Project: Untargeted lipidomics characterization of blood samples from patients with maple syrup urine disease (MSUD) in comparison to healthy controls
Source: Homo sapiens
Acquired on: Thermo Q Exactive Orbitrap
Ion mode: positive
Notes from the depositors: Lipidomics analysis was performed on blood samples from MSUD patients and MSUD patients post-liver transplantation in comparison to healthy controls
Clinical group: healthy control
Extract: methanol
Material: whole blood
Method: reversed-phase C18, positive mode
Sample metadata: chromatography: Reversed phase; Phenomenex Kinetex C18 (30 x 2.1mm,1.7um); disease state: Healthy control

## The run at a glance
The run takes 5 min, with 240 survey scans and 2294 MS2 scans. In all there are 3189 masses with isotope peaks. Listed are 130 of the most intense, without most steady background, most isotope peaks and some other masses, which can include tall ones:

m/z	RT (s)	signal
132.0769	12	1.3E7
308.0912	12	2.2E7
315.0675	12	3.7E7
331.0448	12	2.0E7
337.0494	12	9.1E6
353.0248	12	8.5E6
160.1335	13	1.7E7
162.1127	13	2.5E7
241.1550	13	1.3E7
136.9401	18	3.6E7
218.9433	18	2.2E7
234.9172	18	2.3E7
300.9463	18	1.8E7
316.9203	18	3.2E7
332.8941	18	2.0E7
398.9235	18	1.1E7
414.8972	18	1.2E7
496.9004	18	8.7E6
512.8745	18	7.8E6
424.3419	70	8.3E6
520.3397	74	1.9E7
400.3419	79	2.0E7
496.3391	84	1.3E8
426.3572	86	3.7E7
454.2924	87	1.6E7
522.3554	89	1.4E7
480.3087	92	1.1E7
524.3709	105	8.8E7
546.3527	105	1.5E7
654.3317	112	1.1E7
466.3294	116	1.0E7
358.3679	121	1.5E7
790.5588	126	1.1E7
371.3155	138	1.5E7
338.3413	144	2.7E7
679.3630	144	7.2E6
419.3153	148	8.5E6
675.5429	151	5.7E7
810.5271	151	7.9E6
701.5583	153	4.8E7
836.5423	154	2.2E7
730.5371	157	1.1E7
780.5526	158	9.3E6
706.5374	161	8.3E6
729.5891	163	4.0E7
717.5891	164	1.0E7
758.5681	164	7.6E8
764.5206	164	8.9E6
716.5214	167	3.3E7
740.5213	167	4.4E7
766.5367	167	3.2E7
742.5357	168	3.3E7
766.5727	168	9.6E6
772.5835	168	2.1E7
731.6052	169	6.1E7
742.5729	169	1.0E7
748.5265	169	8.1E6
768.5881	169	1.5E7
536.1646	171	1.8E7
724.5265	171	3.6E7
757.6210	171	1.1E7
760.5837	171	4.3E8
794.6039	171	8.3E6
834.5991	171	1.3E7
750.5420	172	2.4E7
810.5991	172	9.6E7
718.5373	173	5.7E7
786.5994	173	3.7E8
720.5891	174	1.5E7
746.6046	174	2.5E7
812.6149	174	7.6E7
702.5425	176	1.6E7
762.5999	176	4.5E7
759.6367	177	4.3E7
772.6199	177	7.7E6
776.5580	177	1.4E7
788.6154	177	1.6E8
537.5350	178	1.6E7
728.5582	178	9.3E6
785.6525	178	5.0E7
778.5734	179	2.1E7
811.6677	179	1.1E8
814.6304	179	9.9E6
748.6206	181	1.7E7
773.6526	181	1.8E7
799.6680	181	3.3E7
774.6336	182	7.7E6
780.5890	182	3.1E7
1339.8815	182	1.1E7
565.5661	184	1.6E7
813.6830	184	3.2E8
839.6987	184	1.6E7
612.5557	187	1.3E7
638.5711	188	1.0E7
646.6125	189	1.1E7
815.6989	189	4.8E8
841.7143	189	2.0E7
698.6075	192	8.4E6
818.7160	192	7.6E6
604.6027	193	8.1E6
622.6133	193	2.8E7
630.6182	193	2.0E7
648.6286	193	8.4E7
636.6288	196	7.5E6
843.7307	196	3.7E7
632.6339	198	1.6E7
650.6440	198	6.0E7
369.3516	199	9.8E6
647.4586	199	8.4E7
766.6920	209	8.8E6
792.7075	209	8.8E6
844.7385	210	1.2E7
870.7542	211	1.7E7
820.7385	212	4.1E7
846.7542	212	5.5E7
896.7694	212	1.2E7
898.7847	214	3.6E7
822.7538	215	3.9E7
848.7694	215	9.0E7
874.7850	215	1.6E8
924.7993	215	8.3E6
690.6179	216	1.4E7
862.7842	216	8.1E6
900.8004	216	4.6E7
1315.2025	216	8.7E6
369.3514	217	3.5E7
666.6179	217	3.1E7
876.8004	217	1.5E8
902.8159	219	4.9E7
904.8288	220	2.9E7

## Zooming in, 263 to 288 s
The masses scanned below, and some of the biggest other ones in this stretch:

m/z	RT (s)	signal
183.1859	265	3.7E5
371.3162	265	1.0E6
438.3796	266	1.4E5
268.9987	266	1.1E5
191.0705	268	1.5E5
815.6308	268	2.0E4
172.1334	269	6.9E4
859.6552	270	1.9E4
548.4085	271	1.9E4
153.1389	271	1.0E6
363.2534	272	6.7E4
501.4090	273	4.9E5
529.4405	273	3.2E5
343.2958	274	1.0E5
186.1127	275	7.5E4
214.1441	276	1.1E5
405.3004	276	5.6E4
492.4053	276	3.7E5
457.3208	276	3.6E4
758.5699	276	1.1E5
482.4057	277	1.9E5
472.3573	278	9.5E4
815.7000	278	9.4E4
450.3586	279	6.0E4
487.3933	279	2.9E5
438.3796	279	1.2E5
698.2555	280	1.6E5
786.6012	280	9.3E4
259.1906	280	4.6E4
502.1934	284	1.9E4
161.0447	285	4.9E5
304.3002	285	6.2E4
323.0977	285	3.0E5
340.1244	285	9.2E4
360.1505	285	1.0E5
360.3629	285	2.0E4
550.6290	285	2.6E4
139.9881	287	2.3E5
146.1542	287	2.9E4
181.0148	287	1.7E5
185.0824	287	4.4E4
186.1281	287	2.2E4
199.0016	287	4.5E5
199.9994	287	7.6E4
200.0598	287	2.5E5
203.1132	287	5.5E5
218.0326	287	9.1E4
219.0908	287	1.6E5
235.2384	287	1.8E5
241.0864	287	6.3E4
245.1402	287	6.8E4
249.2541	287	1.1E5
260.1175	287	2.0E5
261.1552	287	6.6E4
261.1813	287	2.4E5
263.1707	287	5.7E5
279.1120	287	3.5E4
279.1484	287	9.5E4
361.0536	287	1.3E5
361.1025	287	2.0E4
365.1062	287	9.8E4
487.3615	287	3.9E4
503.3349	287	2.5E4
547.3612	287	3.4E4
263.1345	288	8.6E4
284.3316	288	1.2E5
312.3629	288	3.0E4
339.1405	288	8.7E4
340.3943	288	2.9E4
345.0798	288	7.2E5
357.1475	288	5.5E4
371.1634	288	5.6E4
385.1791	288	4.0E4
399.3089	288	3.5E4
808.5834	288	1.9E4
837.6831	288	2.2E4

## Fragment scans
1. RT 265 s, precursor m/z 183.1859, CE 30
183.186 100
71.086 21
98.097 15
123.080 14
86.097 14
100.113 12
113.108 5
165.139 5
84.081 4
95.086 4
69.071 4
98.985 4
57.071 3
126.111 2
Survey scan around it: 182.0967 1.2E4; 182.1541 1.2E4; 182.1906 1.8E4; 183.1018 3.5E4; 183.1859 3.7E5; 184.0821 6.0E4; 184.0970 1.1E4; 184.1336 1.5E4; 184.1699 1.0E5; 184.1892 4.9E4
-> The ion is C11H23N2+. Confidence 0.95.
Structure candidates for C11H22N2 [M+H]+, most likely first:
- N,N'-dipentylmethanediimine, CCCCCN=C=NCCCCC 10%
- something else 90%
Fragment ions:
- m/z 183.186 precursor
- m/z 113.108 C6H13N2+
- m/z 100.113 C6H14N+
- m/z 98.097 C6H12N+
- m/z 95.086 C7H11+
- m/z 86.097 C5H12N+
- m/z 84.081 C5H10N+
- m/z 71.086 C5H11+
- m/z 69.071 C5H9+
- m/z 57.071 C4H9+

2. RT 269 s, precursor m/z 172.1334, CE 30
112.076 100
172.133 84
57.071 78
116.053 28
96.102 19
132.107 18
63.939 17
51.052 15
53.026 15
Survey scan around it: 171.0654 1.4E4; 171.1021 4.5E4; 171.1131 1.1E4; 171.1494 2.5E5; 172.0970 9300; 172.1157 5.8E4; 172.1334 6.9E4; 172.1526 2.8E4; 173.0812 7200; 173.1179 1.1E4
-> The ion is C9H18NO2+. Confidence 0.98.
Fragment ions:
- m/z 172.133 precursor
- m/z 112.076 C6H10NO+
- m/z 57.071 C4H9+

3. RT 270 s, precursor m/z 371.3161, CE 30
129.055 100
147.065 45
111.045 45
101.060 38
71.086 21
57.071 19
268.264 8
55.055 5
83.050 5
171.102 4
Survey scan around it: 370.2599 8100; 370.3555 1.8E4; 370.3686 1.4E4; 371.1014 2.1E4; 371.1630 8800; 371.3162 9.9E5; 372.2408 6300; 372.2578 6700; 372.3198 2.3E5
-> [M+H]+ of Di(2-ethylhexyl) adipate (C22H42O4); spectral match. CCCCC(CC)COC(=O)CCCCC(=O)OCC(CC)CCCC. Belongs to Lipids and lipid-like molecules / Fatty Acyls.
Fragment ions:
- m/z 147.065 C6H11O4+
- m/z 129.055 C6H9O3+
- m/z 111.045 C6H7O2+
- m/z 101.060 C5H9O2+
- m/z 83.050 C5H7O+
- m/z 71.086 C5H11+
- m/z 57.071 C4H9+ (*CCCC)
- m/z 55.055 C4H7+

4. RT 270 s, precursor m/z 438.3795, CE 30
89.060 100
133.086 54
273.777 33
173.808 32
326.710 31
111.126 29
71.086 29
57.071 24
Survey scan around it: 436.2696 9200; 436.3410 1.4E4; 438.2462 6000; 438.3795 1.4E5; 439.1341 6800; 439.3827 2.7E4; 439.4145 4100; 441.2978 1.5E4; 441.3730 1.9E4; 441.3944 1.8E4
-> Likely formula C23H48O6 ([M+NH4]+, ion C23H52NO6+). Confidence 0.91. Class: Organooxygen compounds.
Structure candidates for C23H48O6 [M+NH4]+, most likely first:
- 2-[2-[2-[2-(2-tridecoxyethoxy)ethoxy]ethoxy]ethoxy]ethanol, CCCCCCCCCCCCCOCCOCCOCCOCCOCCO 28%
- something else 72%
Fragment ions:
- m/z 71.086 C5H11+
- m/z 57.071 C4H9+

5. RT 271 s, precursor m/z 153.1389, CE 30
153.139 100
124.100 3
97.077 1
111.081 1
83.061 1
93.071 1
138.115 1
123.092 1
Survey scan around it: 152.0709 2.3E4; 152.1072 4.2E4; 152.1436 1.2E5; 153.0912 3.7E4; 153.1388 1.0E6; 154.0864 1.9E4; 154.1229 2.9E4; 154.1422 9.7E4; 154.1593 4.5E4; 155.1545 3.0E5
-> The ion is C9H17N2+. Confidence 0.97.
Fragment ions:
- m/z 153.139 precursor
- m/z 123.092 C7H11N2+
- m/z 97.077 C5H9N2+
- m/z 93.071 C7H9+
- m/z 83.061 C4H7N2+

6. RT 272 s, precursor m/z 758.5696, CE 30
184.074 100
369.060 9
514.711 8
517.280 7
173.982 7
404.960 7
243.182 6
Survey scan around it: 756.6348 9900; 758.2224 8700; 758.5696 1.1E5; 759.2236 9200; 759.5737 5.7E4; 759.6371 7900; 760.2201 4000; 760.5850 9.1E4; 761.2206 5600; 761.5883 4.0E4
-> phosphatidylcholine; PC 34:2; C42H80NO8P; [M+H]+. Only the total of carbons and double bonds is known.
Fragment ions:
- m/z 184.074 C5H15NO4P+

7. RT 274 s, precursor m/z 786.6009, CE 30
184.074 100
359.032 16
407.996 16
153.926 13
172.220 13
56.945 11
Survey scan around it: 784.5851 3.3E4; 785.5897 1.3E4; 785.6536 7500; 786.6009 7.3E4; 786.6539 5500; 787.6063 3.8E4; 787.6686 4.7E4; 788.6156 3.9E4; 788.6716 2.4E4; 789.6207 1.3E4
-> PC 36:2, C44H84NO8P, [M+H]+; phosphatidylcholine by its class-specific fragments.
Fragment ions:
- m/z 184.074 C5H15NO4P+

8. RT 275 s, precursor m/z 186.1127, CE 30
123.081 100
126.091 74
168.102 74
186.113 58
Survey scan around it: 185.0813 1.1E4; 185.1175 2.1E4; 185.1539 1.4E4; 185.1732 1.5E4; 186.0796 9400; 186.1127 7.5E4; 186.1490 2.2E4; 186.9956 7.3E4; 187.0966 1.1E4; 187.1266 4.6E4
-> The ion is C9H16NO3+. Confidence 0.98.
Fragment ions:
- m/z 186.113 precursor
- m/z 168.102 C9H14NO2+
- m/z 126.091 C7H12NO+
- m/z 123.081 C8H11O+

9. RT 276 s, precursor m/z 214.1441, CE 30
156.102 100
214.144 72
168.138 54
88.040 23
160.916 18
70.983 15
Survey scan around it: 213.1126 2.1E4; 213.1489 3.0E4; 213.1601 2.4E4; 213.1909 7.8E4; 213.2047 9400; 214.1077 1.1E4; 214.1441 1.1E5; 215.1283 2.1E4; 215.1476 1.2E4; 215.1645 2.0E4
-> Likely formula C11H19NO3 ([M+H]+, ion C11H20NO3+). Confidence 0.91. Class: Carboxylic acids and derivatives. A better scan would help confirm this.
Structure candidates for C11H19NO3 [M+H]+, most likely first:
- CC(=O)CC(C)NC1(C(=O)O)CCCC1 (in silico) 18%
- something else 82%
Fragment ions:
- m/z 214.144 precursor
- m/z 168.138 C10H18NO+
- m/z 156.102 C8H14NO2+
- m/z 88.040 C3H6NO2+

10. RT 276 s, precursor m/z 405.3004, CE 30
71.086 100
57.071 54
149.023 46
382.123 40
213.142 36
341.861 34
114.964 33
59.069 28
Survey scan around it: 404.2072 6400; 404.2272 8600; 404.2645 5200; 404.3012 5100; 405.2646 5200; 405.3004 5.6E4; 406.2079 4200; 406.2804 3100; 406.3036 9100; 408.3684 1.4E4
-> Best ion formula, uncertain: C25H41O4+.

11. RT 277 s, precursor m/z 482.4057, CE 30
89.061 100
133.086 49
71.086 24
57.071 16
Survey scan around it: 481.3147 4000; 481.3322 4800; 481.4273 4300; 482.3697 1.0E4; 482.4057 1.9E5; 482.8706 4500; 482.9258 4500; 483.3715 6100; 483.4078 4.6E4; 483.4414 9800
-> Tentatively CCCCCCCCCCCCCOCCOCCOCCOCCOCCOCCO or a related isomer (C25H52O7, [M+NH4]+). Confidence 0.52. Class: Organooxygen compounds.
Structure candidates for C25H52O7 [M+NH4]+, most likely first:
- CCCCCCCCCCCCCOCCOCCOCCOCCOCCOCCO 34%
- CC(C)CCCCCCCCCCOCCOCCOCCOCCOCCOCCO 4%
- something else 62%
Fragment ions:
- m/z 71.086 C5H11+
- m/z 57.071 C4H9+

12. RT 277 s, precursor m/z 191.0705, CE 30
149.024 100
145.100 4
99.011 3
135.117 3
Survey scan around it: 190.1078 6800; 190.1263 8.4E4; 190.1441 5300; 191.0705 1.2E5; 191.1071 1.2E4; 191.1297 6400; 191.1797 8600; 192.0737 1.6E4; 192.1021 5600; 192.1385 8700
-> The ion is C11H11O3+. Confidence 0.96.
Structure candidates for C11H12O4 [M+H-H2O]+, most likely first:
- 2-propoxycarbonylbenzoic acid, CCCOC(=O)c1ccccc1C(=O)O 23%
- something else 77%
Fragment ions:
- m/z 149.024 C8H5O3+

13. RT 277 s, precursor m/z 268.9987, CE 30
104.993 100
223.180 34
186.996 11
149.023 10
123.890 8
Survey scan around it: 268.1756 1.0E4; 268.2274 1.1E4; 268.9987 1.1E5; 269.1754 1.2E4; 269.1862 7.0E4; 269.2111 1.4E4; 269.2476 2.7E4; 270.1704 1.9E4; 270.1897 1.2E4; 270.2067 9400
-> Likely salt cluster ion: C6H9O6Na4+. A better scan would help confirm this. Confidence 0.95. The spectrum may be mixed.

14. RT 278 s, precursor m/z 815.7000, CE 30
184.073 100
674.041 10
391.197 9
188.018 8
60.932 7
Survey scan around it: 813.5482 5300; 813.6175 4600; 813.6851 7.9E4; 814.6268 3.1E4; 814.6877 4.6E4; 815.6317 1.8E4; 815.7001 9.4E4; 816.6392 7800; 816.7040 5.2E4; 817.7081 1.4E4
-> SM 42:1;O2, C47H95N2O6P, [M+H]+; sphingomyelin by its class-specific fragments. Only the total of carbons and double bonds is known.
Fragment ions:
- m/z 184.073 C5H15NO4P+

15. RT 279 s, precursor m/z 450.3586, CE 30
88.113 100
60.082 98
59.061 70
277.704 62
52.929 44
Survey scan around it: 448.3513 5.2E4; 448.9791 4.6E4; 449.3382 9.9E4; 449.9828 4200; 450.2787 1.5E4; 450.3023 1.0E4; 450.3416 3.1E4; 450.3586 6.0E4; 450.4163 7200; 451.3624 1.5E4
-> Best ion formula, uncertain: C27H48NO4+. This ion alone may not settle the call. Confidence 0.82. The spectrum may be mixed.

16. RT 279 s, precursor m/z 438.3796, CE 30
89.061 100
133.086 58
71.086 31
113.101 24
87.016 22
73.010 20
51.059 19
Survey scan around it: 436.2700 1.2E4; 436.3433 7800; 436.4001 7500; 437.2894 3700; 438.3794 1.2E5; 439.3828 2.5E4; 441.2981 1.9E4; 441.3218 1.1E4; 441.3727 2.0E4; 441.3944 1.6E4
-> Likely formula C23H48O6 ([M+NH4]+, ion C23H52NO6+). Confidence 0.91. Class: Organooxygen compounds.
Structure candidates for C23H48O6 [M+NH4]+, most likely first:
- 2-[2-[2-[2-(2-tridecoxyethoxy)ethoxy]ethoxy]ethoxy]ethanol, CCCCCCCCCCCCCOCCOCCOCCOCCOCCO 28%
- something else 72%
Fragment ions:
- m/z 71.086 C5H11+

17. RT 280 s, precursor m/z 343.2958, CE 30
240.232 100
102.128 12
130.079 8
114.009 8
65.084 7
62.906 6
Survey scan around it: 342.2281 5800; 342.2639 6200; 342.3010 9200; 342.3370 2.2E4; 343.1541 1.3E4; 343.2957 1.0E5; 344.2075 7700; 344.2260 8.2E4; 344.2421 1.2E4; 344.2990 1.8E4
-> Best ion formula, uncertain: C19H39N2O3+.

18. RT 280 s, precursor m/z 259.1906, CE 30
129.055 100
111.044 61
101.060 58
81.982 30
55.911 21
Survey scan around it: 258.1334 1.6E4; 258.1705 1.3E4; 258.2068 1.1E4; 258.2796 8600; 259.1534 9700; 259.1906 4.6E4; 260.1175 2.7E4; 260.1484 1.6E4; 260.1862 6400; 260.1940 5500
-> [M+H]+ of C14H26O4: dibutyladipate, CCCCOC(=O)CCCCC(=O)OCCCC, or an isomer much like it. Confidence 0.90.
Structure candidates for C14H26O4 [M+H]+, most likely first:
- dibutyladipate, CCCCOC(=O)CCCCC(=O)OCCCC 48%
- Diisobutyl adipate, CC(C)COC(=O)CCCCC(=O)OCC(C)C 17%
- 1-O-butyl 6-O-(2-methylpropyl) hexanedioate, CCCCOC(=O)CCCCC(=O)OCC(C)C 5%
- 6-octoxy-6-oxohexanoic acid, CCCCCCCCOC(=O)CCCCC(=O)O 4%
- something else 26%
Fragment ions:
- m/z 129.055 C6H9O3+
- m/z 111.044 C6H7O2+
- m/z 101.060 C5H9O2+

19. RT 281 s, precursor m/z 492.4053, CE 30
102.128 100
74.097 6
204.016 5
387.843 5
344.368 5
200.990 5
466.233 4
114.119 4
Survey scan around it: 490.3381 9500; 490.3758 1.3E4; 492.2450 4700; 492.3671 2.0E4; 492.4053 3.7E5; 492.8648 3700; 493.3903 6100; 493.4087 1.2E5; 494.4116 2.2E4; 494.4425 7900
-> Best ion formula, uncertain: C30H54NO4+. A better scan would help confirm this. Confidence 0.76.
Fragment ions:
- m/z 102.128 C6H16N+
- m/z 74.097 C4H12N+

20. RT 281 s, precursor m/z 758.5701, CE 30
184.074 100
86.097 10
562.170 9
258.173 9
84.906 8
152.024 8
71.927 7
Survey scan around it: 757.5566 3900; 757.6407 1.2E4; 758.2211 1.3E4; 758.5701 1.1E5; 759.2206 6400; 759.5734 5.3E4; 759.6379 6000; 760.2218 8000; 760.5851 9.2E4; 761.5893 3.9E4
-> [M+H]+ of PC 34:2, C42H80NO8P (rule-based lipid annotation).
Fragment ions:
- m/z 184.074 C5H15NO4P+
- m/z 86.097 C5H12N+

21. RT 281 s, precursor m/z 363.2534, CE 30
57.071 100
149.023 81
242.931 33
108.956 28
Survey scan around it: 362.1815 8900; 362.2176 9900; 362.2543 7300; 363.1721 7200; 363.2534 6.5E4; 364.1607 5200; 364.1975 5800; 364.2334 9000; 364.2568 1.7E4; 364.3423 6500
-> Tentatively Diheptyl phthalate, CCCCCCCOC(=O)c1ccccc1C(=O)OCCCCCCC or a related isomer (C22H34O4, [M+H]+). Confidence 0.64. Class: Benzene and substituted derivatives.
Fragment ions:
- m/z 149.023 C8H5O3+
- m/z 57.071 C4H9+

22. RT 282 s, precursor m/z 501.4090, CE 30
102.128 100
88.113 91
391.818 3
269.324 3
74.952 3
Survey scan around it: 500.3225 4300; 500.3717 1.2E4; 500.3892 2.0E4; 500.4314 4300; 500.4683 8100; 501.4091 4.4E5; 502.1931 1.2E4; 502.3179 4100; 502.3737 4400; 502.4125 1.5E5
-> No annotation.

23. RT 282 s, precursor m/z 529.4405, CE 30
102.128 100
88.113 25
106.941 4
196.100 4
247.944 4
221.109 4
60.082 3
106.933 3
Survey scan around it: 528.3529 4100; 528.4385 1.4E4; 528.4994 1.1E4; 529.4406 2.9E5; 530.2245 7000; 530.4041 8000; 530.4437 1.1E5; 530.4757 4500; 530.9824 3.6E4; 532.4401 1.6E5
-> Unassigned.

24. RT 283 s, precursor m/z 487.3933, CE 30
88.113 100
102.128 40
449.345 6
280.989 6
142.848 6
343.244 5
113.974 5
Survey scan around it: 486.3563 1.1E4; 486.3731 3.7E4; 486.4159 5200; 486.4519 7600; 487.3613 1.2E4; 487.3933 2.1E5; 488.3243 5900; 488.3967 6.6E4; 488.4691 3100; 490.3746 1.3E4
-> Formula candidates: C27H55N2O3S+ 0.17.

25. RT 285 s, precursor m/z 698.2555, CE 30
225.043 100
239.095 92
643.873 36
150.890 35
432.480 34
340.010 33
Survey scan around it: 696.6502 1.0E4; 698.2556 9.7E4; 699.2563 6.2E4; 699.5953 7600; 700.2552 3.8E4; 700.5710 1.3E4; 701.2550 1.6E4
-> Likely siloxane background ion. A better scan would help confirm this. Confidence 0.93.

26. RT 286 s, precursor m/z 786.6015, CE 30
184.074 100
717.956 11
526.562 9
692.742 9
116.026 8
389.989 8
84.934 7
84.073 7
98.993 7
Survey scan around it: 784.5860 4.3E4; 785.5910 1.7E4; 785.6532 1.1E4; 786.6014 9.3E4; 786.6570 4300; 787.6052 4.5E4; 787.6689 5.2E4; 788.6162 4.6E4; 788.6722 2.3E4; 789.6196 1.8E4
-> Level 3: PC 36:2 | C44H84NO8P | [M+H]+.
Fragment ions:
- m/z 184.074 C5H15NO4P+

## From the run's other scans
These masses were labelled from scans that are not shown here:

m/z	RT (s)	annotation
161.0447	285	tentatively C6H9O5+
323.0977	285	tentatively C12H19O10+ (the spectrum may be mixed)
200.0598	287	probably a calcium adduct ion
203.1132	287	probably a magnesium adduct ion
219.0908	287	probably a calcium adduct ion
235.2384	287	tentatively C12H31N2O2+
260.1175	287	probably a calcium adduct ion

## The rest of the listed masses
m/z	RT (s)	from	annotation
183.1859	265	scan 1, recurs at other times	C11H23N2+ (perhaps background, or a peak's tail)
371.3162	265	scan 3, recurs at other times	putatively Di(2-ethylhexyl) adipate, C22H42O4 [M+H]+, usually a lab contaminant (perhaps background, or a peak's tail)
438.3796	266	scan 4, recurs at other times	probably C23H48O6 [M+NH4]+ (perhaps background, or a peak's tail)
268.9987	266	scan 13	probably a salt cluster ion
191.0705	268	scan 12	C11H11O3+
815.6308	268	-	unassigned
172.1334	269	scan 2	C9H18NO2+
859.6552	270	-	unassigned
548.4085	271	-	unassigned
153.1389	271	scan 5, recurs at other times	C9H17N2+ (perhaps background, or a peak's tail)
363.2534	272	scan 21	tentatively Diheptyl phthalate or an isomer, C22H34O4 [M+H]+, usually a lab contaminant
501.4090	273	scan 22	unassigned
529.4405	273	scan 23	unassigned
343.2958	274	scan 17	tentatively C19H39N2O3+
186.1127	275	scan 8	C9H16NO3+
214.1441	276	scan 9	probably C11H19NO3 [M+H]+
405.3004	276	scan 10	tentatively C25H41O4+
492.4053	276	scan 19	tentatively C30H54NO4+
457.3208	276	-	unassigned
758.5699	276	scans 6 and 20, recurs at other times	PC 34:2, C42H80NO8P [M+H]+ (perhaps background, or a peak's tail)
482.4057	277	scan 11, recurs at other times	tentatively CCCCCCCCCCCCCOCCOCCOCCOCCOCCOCCO or an isomer, C25H52O7 [M+NH4]+, usually a lab contaminant (perhaps background, or a peak's tail)
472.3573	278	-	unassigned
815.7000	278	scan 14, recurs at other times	SM 42:1;O2, C47H95N2O6P [M+H]+ (perhaps background, or a peak's tail)
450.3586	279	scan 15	tentatively C27H48NO4+ (the spectrum may be mixed)
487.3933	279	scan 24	unassigned
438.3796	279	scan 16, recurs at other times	probably C23H48O6 [M+NH4]+ (perhaps background, or a peak's tail)
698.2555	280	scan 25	probably a siloxane background ion
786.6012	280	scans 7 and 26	PC 36:2, C44H84NO8P [M+H]+
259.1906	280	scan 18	dibutyladipate or an isomer, C14H26O4 [M+H]+, usually a lab contaminant
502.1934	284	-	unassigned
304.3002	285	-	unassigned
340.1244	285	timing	probably [M+NH4]+ of the molecule that gives 323.0977 (tentatively C12H18O10)
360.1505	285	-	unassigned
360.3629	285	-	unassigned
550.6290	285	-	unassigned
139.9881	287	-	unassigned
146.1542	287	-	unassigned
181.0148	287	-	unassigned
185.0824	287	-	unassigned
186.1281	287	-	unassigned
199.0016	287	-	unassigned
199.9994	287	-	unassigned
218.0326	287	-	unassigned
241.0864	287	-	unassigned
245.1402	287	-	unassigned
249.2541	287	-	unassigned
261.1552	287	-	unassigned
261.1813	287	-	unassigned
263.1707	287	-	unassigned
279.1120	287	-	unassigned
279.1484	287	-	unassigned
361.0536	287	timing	probably [M+K]+ of the molecule that gives 323.0977 (tentatively C12H18O10)
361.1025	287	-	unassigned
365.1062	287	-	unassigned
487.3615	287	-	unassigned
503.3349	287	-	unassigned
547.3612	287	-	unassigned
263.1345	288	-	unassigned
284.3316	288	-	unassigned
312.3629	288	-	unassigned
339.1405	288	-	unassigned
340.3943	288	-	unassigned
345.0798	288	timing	probably [M+Na]+ of the molecule that gives 323.0977 (tentatively C12H18O10)
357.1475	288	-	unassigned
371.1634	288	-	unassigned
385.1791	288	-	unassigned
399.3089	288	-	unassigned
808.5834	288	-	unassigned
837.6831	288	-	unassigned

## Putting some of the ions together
- At 285 s, 4 masses probably come from one molecule, C12H18O10: 323.0977 [M+H]+, 345.0798 [M+Na]+, 340.1244 [M+NH4]+ and 361.0536 [M+K]+.